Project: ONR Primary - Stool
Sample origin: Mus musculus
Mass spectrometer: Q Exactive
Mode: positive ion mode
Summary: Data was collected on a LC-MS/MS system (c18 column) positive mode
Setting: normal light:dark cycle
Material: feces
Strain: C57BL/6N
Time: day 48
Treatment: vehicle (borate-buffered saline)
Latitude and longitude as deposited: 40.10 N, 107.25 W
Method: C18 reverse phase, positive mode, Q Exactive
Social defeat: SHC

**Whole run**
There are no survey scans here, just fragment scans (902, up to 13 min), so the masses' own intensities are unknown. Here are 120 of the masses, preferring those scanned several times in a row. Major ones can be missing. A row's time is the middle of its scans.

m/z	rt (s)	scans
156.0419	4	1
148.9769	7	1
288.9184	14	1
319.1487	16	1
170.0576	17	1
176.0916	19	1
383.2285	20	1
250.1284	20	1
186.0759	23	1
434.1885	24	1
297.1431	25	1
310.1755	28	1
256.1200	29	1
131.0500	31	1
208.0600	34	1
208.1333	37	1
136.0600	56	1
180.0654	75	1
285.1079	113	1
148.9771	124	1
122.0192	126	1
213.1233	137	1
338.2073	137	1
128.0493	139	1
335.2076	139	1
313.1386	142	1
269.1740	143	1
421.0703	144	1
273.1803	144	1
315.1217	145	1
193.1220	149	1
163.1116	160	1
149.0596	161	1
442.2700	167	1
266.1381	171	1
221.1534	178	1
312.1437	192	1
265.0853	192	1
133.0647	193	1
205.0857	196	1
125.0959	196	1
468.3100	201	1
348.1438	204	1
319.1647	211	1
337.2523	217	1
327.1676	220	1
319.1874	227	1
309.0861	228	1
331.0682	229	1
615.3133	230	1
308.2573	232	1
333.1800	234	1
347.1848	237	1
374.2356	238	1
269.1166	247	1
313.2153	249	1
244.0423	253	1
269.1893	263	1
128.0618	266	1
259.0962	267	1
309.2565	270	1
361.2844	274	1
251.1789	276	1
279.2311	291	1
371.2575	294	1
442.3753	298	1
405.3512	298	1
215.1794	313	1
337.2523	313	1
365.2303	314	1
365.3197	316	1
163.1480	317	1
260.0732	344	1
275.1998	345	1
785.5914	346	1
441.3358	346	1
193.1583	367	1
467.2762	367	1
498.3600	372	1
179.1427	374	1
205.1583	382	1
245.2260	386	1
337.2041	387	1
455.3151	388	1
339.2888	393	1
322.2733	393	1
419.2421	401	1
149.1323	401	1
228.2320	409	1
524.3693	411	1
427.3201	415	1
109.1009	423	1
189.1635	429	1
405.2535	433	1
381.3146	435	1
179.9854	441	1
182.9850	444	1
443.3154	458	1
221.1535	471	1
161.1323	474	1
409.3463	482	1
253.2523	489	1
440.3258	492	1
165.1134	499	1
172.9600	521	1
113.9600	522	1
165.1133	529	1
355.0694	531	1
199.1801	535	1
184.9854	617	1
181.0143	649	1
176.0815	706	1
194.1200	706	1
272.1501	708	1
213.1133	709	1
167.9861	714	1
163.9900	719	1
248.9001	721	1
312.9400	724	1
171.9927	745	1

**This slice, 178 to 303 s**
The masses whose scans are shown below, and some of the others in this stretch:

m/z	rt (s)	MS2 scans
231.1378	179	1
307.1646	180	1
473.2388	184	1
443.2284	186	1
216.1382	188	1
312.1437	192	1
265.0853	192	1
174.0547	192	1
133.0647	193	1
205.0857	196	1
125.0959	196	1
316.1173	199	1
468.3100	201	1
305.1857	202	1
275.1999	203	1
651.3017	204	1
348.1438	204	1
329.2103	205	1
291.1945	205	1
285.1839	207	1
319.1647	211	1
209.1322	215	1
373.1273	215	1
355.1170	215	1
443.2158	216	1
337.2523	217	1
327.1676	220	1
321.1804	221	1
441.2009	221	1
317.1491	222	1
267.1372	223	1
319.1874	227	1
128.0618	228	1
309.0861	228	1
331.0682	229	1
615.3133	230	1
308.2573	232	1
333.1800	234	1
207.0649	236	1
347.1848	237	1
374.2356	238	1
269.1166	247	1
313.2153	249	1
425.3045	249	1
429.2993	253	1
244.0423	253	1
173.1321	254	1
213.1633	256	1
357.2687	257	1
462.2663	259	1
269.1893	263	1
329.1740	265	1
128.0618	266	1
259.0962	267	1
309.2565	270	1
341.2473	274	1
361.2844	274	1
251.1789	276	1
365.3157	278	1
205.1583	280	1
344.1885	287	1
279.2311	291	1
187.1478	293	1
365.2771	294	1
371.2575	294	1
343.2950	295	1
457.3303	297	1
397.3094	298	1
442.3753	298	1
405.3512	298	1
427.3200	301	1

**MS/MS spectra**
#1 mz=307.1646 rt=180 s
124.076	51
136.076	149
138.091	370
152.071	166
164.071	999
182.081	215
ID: The ion is C16H23N2O4+. Confidence 0.99.
Peak assignments: m/z 124.076 C7H10NO+; m/z 136.076 C8H10NO+; m/z 138.091 C8H12NO+; m/z 152.071 C8H10NO2+; m/z 164.071 C9H10NO2+; m/z 182.081 C9H12NO3+

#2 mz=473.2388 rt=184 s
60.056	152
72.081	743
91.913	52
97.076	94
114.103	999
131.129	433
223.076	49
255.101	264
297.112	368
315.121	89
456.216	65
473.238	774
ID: Likely formula C24H32N4O6 ([M+H]+, ion C24H33N4O6+). Confidence 0.92.
Peak assignments: m/z 72.081 C4H10N+; m/z 97.076 C5H9N2+; m/z 114.103 C5H12N3+; m/z 131.129 C5H15N4+; m/z 223.076 C15H11O2+; m/z 255.101 C16H15O3+; m/z 297.112 C18H17O4+; m/z 473.238 C24H33N4O6+ precursor

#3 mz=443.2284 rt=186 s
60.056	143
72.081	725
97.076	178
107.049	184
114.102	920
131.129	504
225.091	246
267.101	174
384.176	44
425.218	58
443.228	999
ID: Likely formula C23H30N4O5 ([M+H]+, ion C23H31N4O5+). Confidence 0.97.
Peak assignments: m/z 72.081 C4H10N+; m/z 97.076 C5H9N2+; m/z 107.049 C7H7O+; m/z 114.102 C5H12N3+; m/z 131.129 C5H15N4+; m/z 225.091 C15H13O2+; m/z 267.101 C17H15O3+; m/z 425.218 C23H29N4O4+ (loss of H2O); m/z 443.228 C23H31N4O5+ precursor

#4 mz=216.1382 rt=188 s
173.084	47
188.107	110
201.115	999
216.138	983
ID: Likely formula C14H17NO ([M+H]+, ion C14H18NO+). Confidence 0.89.
Peak assignments: m/z 188.107 C12H14NO+ (loss of C2H4); m/z 201.115 C13H15NO+•; m/z 216.138 C14H18NO+ precursor
Chance of each structure for C14H17NO [M+H]+: 6-methoxy-4a-methyl-1,2,3,4-tetrahydrocarbazole, COc1ccc2c(c1)C1(C)CCCCC1=N2 6%; 7-methoxy-9-methyl-1,2,3,4-tetrahydrocarbazole, COc1ccc2c3c(n(C)c2c1)CCCC3 5%; 8-methoxy-5-methyl-2,3,4,9-tetrahydro-1H-carbazole, COc1ccc(C)c2c3c([nH]c12)CCCC3 5%; COc1cc2c3c(c1)c(C)c(C)n3CCC2 4%; 8-methoxy-9-methyl-1,2,3,4-tetrahydrocarbazole, COc1cccc2c3c(n(C)c12)CCCC3 4%; something else 76%

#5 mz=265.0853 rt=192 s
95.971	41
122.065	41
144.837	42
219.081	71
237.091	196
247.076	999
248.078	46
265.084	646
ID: Likely formula C17H12O3 ([M+H]+, ion C17H13O3+). Confidence 0.95.
Peak assignments: m/z 219.081 C16H11O+ (loss of CH2O2); m/z 237.091 C16H13O2+ (loss of CO); m/z 247.076 C17H11O2+ (loss of H2O); m/z 265.084 C17H13O3+ precursor

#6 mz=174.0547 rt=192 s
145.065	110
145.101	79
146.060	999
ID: The ion is C10H8NO2+. Confidence 1.00.
Peak assignments: m/z 146.060 C9H8NO+ (loss of CO)
Chance of each structure: (2-oxo-2,3-dihydro-1H-indol-3-yl)acetic acid, O=C(O)CC1C(O)=Nc2ccccc21 as [M+H-H2O]+ 26%; N-Phenylmaleimide, O=C1C=CC(=O)N1c1ccccc1 as [M+H]+ 4%; something else 70%

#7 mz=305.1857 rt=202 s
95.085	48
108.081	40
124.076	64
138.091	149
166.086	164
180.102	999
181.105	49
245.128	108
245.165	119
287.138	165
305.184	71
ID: The ion is C17H25N2O3+. Confidence 0.98.
Peak assignments: m/z 95.085 C7H11+; m/z 108.081 C7H10N+; m/z 124.076 C7H10NO+; m/z 138.091 C8H12NO+; m/z 166.086 C9H12NO2+; m/z 180.102 C10H14NO2+; m/z 245.128 C14H17N2O2+ (loss of C3H8O); m/z 245.165 C15H21N2O+ (loss of C2H4O2); m/z 305.184 C17H25N2O3+ precursor

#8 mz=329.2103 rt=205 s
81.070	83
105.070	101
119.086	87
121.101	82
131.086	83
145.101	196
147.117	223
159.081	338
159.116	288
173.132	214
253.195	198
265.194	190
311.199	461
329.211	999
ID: The ion is C21H29O3+. Confidence 1.00.
Peak assignments: m/z 81.070 C6H9+; m/z 105.070 C8H9+; m/z 119.086 C9H11+; m/z 121.101 C9H13+; m/z 131.086 C10H11+; m/z 145.101 C11H13+; m/z 147.117 C11H15+; m/z 159.081 C11H11O+; m/z 159.116 C12H15+; m/z 173.132 C13H17+; m/z 253.195 C19H25+ (loss of C2H4O3); m/z 265.194 C20H25+ (loss of CH2O2 + H2O); m/z 311.199 C21H27O2+ (loss of H2O); m/z 329.211 C21H29O3+ precursor
Chance of each structure for C21H32O5 [M+H-2H2O]+: Tetrahydrocortisone, CC12CCC(O)CC1CCC1C2C(=O)CC2(C)C1CCC2(O)C(=O)CO 10%; something else 90%

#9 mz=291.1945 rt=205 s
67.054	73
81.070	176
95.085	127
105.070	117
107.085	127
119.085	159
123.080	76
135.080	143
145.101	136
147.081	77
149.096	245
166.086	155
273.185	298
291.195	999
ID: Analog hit: FA 18:2;O3 | [M+H-2H2O]+ | delta -2.0157 | -H2. Ion formula C18H27O3+. The scaffold is a hypothesis.
Peak assignments: m/z 67.054 C5H7+; m/z 81.070 C6H9+; m/z 95.085 C7H11+; m/z 105.070 C8H9+; m/z 107.085 C8H11+; m/z 119.085 C9H11+; m/z 123.080 C8H11O+; m/z 135.080 C9H11O+; m/z 145.101 C11H13+; m/z 147.081 C10H11O+; m/z 149.096 C10H13O+; m/z 273.185 C18H25O2+ (loss of H2O); m/z 291.195 C18H27O3+ precursor

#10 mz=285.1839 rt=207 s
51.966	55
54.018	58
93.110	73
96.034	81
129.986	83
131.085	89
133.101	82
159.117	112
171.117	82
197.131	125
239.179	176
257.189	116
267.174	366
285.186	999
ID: The ion is C19H25O2+. Confidence 0.96.
Peak assignments: m/z 131.085 C10H11+; m/z 133.101 C10H13+; m/z 159.117 C12H15+; m/z 171.117 C13H15+; m/z 239.179 C18H23+ (loss of CH2O2); m/z 257.189 C18H25O+ (loss of CO); m/z 267.174 C19H23O+ (loss of H2O); m/z 285.186 C19H25O2+ precursor
Chance of each structure for C19H24O2 [M+H]+: C=C1CC2(C)C(=O)CCC2C2CCC3=CC(=O)CCC3C12 8%; CC12C=CC=C1C1CCC3C(=O)CCC(=O)C3(C)C1CC2 6%; something else 86%

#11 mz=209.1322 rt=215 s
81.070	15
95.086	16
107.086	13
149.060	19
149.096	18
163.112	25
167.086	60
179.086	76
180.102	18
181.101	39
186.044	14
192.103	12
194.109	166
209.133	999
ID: The ion is C16H17+. Confidence 0.99.
Peak assignments: m/z 81.070 C6H9+; m/z 95.086 C7H11+; m/z 107.086 C8H11+; m/z 167.086 C13H11+ (loss of C3H6); m/z 179.086 C14H11+ (loss of C2H6); m/z 181.101 C14H13+ (loss of C2H4); m/z 194.109 C15H14+•; m/z 209.133 C16H17+ precursor

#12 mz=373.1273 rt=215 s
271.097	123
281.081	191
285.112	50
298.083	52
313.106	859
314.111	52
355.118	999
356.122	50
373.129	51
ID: Likely formula C20H20O7 ([M+H]+, ion C20H21O7+). Confidence 0.88.
Peak assignments: m/z 271.097 C16H15O4+; m/z 281.081 C17H13O4+ (loss of C3H8O3); m/z 285.112 C17H17O4+ (loss of C3H4O3); m/z 313.106 C18H17O5+ (loss of C2H4O2); m/z 355.118 C20H19O6+ (loss of H2O); m/z 373.129 C20H21O7+ precursor

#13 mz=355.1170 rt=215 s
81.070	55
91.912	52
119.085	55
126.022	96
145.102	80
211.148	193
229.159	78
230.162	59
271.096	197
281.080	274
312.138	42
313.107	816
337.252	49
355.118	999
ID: Appears at about the same time as scan 12, and together they fit one molecule, C20H20O7, as [M+H]+ there and [M+H-H2O]+ here. The ion is then C20H19O6+.
Peak assignments: m/z 81.070 C6H9+; m/z 119.085 C9H11+; m/z 145.102 C11H13+; m/z 271.096 C16H15O4+ (loss of C4H4O2); m/z 281.080 C17H13O4+ (loss of C3H6O2); m/z 313.107 C18H17O5+ (loss of C2H2O); m/z 355.118 C20H19O6+ precursor

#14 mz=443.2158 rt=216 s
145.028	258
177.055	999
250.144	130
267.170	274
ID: The ion is C24H31N2O6+. Confidence 0.95. Class: Cinnamic acids and derivatives.
Peak assignments: m/z 145.028 C9H5O2+; m/z 177.055 C10H9O3+; m/z 250.144 C14H20NO3+; m/z 267.170 C14H23N2O3+

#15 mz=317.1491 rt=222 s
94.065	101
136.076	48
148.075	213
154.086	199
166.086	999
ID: Likely formula C17H20N2O4 ([M+H]+, ion C17H21N2O4+). Confidence 0.93.
Peak assignments: m/z 94.065 C6H8N+; m/z 136.076 C8H10NO+; m/z 148.075 C9H10NO+; m/z 154.086 C8H12NO2+; m/z 166.086 C9H12NO2+

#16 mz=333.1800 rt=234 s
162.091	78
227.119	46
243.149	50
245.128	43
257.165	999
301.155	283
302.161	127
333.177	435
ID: Likely formula C18H24N2O4 ([M+H]+, ion C18H25N2O4+). Confidence 0.95.
Peak assignments: m/z 162.091 C10H12NO+; m/z 227.119 C14H15N2O+; m/z 243.149 C15H19N2O+ (loss of C3H6O3); m/z 245.128 C14H17N2O2+ (loss of C4H8O2); m/z 257.165 C16H21N2O+ (loss of C2H4O3); m/z 301.155 C17H21N2O3+ (loss of CH4O)

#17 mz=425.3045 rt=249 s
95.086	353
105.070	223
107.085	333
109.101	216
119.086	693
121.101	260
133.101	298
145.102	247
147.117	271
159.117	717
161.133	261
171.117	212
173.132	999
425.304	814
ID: The ion is C28H41O3+. Confidence 1.00.
Peak assignments: m/z 95.086 C7H11+; m/z 105.070 C8H9+; m/z 107.085 C8H11+; m/z 109.101 C8H13+; m/z 119.086 C9H11+; m/z 121.101 C9H13+; m/z 133.101 C10H13+; m/z 145.102 C11H13+; m/z 147.117 C11H15+; m/z 159.117 C12H15+; m/z 161.133 C12H17+; m/z 171.117 C13H15+; m/z 173.132 C13H17+; m/z 425.304 C28H41O3+ precursor

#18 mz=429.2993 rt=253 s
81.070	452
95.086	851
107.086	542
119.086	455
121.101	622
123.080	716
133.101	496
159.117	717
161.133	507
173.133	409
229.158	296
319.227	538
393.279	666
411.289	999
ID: The ion is C27H41O4+. Confidence 1.00.
Peak assignments: m/z 81.070 C6H9+; m/z 95.086 C7H11+; m/z 107.086 C8H11+; m/z 119.086 C9H11+; m/z 121.101 C9H13+; m/z 123.080 C8H11O+; m/z 133.101 C10H13+; m/z 159.117 C12H15+; m/z 161.133 C12H17+; m/z 173.133 C13H17+; m/z 229.158 C16H21O+; m/z 319.227 C20H31O3+; m/z 393.279 C27H37O2+ (loss of 2 H2O); m/z 411.289 C27H39O3+ (loss of H2O)

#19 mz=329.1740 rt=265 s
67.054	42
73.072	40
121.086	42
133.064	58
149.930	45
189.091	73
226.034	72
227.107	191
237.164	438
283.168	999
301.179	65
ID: The ion is C20H25O4+. Confidence 1.00.
Peak assignments: m/z 67.054 C5H7+; m/z 121.086 C5H13O3+; m/z 133.064 C9H9O+; m/z 189.091 C12H13O2+; m/z 227.107 C15H15O2+; m/z 237.164 C18H21+ (loss of C2H4O4); m/z 283.168 C19H23O2+ (loss of CH2O2); m/z 301.179 C19H25O3+ (loss of CO)

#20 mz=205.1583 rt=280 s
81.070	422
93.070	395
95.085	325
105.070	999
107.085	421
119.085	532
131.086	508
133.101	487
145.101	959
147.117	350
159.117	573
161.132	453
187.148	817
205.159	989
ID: The ion is C14H21O+. Confidence 1.00.
Peak assignments: m/z 81.070 C6H9+; m/z 93.070 C7H9+; m/z 95.085 C7H11+; m/z 105.070 C8H9+; m/z 107.085 C8H11+ (loss of C6H10O); m/z 119.085 C9H11+ (loss of C5H10O); m/z 131.086 C10H11+ (loss of C4H10O); m/z 133.101 C10H13+ (loss of C4H8O); m/z 145.101 C11H13+ (loss of C3H8O); m/z 147.117 C11H15+ (loss of C3H6O); m/z 159.117 C12H15+ (loss of C2H6O); m/z 161.132 C12H17+ (loss of C2H4O); m/z 187.148 C14H19+ (loss of H2O); m/z 205.159 C14H21O+ precursor

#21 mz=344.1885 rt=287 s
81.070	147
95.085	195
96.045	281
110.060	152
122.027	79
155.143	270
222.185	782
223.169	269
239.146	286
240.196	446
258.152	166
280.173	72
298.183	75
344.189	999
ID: Likely formula C17H29NO4S ([M+H]+, ion C17H30NO4S+). Confidence 0.76. Class: Carboxylic acids and derivatives.
Peak assignments: m/z 81.070 C6H9+; m/z 95.085 C7H11+; m/z 96.045 C5H6NO+; m/z 110.060 C6H8NO+; m/z 122.027 C3H8NO2S+; m/z 155.143 C10H19O+; m/z 222.185 C14H24NO+; m/z 223.169 C14H23O2+; m/z 239.146 C14H23OS+; m/z 240.196 C14H26NO2+; m/z 258.152 C13H24NO2S+ (loss of C4H6O2); m/z 280.173 C16H26NOS+ (loss of CH2O2 + H2O); m/z 298.183 C16H28NO2S+ (loss of CH2O2); m/z 344.189 C17H30NO4S+ precursor

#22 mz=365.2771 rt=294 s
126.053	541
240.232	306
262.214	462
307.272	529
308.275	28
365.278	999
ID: Lauramidopropyl betaine, CCCCCCCCCCCC(=O)NCCC[N+](C)(C)CC(=O)[O-] or a close isomer (C19H38N2O3, [M+Na]+). Confidence 0.94. Class: Carboxylic acids and derivatives.
Peak assignments: m/z 126.053 C4H9NNaO2+; m/z 240.232 C15H30NO+; m/z 262.214 C15H29NNaO+; m/z 307.272 C17H36N2NaO+ (loss of C2H2O2); m/z 365.278 C19H38N2NaO3+ precursor

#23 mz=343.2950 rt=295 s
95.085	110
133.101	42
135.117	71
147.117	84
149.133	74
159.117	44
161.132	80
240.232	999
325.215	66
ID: Elutes with scan 22, and the two masses fit one molecule, C19H38N2O3, as [M+Na]+ there and [M+H]+ here. The ion is then C19H39N2O3+.
Peak assignments: m/z 95.085 C7H11+; m/z 133.101 C10H13+; m/z 135.117 C10H15+; m/z 147.117 C11H15+; m/z 149.133 C11H17+; m/z 159.117 C12H15+; m/z 161.132 C12H17+; m/z 240.232 C15H30NO+

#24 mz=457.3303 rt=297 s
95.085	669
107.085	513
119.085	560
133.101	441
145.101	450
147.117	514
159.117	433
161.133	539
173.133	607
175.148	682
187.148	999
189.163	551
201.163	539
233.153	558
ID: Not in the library, but it fragments like Platanic acid (CC(=O)C1CCC2(C(=O)O)CCC3(C)C(CCC4C5(C)CCC(O)C(C)(C)C5CCC43C)C12) offset by -2.0157 = -H2. Formula C29H44O4, [M+H]+. Most simply two fewer hydrogens (one more ring or double bond), position undetermined. The formula is firmer than the structure.
Peak assignments: m/z 95.085 C7H11+; m/z 107.085 C8H11+; m/z 119.085 C9H11+; m/z 133.101 C10H13+; m/z 145.101 C11H13+; m/z 147.117 C11H15+; m/z 159.117 C12H15+; m/z 161.133 C12H17+; m/z 173.133 C13H17+; m/z 175.148 C13H19+; m/z 187.148 C14H19+; m/z 189.163 C14H21+; m/z 201.163 C15H21+; m/z 233.153 C15H21O2+

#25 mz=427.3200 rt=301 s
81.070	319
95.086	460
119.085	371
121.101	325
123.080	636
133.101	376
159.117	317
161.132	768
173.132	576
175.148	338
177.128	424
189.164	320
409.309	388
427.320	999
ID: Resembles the [M+H]+ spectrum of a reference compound (COC(=O)C1(C)CCC2(C)CCC3(C)C(=C2C1)CC(=O)C1C2(C)CCC(=O)C(C)(C)C2CCC13C, m/z 483.3469); the precursor differs by -C3H4O. Likely C28H42O3, observed as [M+H]+. Treat the relationship as a lead only.
Peak assignments: m/z 81.070 C6H9+; m/z 95.086 C7H11+; m/z 119.085 C9H11+; m/z 121.101 C9H13+; m/z 123.080 C8H11O+; m/z 133.101 C10H13+; m/z 159.117 C12H15+; m/z 161.132 C12H17+; m/z 173.132 C13H17+; m/z 175.148 C13H19+; m/z 177.128 C12H17O+; m/z 189.164 C14H21+; m/z 409.309 C28H41O2+ (loss of H2O); m/z 427.320 C28H43O3+ precursor

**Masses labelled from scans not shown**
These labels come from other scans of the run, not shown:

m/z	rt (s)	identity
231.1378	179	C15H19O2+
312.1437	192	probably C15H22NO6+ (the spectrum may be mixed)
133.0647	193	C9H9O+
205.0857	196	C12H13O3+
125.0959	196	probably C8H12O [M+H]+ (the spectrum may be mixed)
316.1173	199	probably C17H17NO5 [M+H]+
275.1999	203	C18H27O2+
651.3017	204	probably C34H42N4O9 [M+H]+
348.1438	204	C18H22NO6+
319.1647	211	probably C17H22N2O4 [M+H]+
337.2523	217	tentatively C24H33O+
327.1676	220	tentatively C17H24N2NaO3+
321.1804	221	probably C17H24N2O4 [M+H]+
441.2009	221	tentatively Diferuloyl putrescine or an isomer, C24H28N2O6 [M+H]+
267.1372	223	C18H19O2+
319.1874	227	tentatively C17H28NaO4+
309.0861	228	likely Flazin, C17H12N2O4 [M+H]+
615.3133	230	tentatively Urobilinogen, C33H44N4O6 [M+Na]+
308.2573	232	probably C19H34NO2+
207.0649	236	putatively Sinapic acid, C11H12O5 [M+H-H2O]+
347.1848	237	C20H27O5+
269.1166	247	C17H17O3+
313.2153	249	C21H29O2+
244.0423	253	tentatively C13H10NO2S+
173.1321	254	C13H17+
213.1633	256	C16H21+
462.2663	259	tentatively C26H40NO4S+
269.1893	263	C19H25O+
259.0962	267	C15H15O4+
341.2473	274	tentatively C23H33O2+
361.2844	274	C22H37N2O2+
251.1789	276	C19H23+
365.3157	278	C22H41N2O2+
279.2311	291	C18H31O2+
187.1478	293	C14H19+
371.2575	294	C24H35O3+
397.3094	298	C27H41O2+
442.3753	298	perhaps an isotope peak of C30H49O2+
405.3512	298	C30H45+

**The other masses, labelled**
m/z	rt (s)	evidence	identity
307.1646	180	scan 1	C16H23N2O4+
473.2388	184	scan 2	probably C24H32N4O6 [M+H]+
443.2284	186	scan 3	probably C23H30N4O5 [M+H]+
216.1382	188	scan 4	probably C14H17NO [M+H]+
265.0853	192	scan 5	probably C17H12O3 [M+H]+
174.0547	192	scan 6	C10H8NO2+
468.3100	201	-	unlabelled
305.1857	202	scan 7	C17H25N2O3+
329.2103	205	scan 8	C21H29O3+
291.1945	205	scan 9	C18H27O3+
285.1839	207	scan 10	C19H25O2+
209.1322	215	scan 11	C16H17+
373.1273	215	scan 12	probably C20H20O7 [M+H]+
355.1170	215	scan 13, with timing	probably [M+H-H2O]+ of the molecule that gives 373.1273 (C20H20O7)
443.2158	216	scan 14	C24H31N2O6+
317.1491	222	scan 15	probably C17H20N2O4 [M+H]+
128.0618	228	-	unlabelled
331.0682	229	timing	probably [M+Na]+ of the molecule that gives 309.0861 (likely Flazin)
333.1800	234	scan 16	probably C18H24N2O4 [M+H]+
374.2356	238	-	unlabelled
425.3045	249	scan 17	C28H41O3+
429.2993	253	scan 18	C27H41O4+
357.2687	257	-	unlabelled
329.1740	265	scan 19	C20H25O4+
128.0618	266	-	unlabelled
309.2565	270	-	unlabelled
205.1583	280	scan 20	C14H21O+
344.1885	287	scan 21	probably C17H29NO4S [M+H]+
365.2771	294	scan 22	Lauramidopropyl betaine or an isomer, C19H38N2O3 [M+Na]+, usually a lab contaminant
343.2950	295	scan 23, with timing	probably [M+H]+ of the molecule that gives 365.2771 (Lauramidopropyl betaine or an isomer), usually a lab contaminant
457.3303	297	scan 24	probably C29H44O4 [M+H]+
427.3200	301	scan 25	probably C28H42O3 [M+H]+

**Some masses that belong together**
- At 215 s, 2 masses probably come from one molecule, C20H20O7: 373.1273 [M+H]+ and 355.1170 [M+H-H2O]+.
- At 228 s, 2 masses probably come from one molecule, likely Flazin (C17H12N2O4): 309.0861 [M+H]+ and 331.0682 [M+Na]+.
- At 294 s, 2 masses probably come from one molecule, Lauramidopropyl betaine or an isomer (C19H38N2O3), usually a lab contaminant: 365.2771 [M+Na]+ and 343.2950 [M+H]+.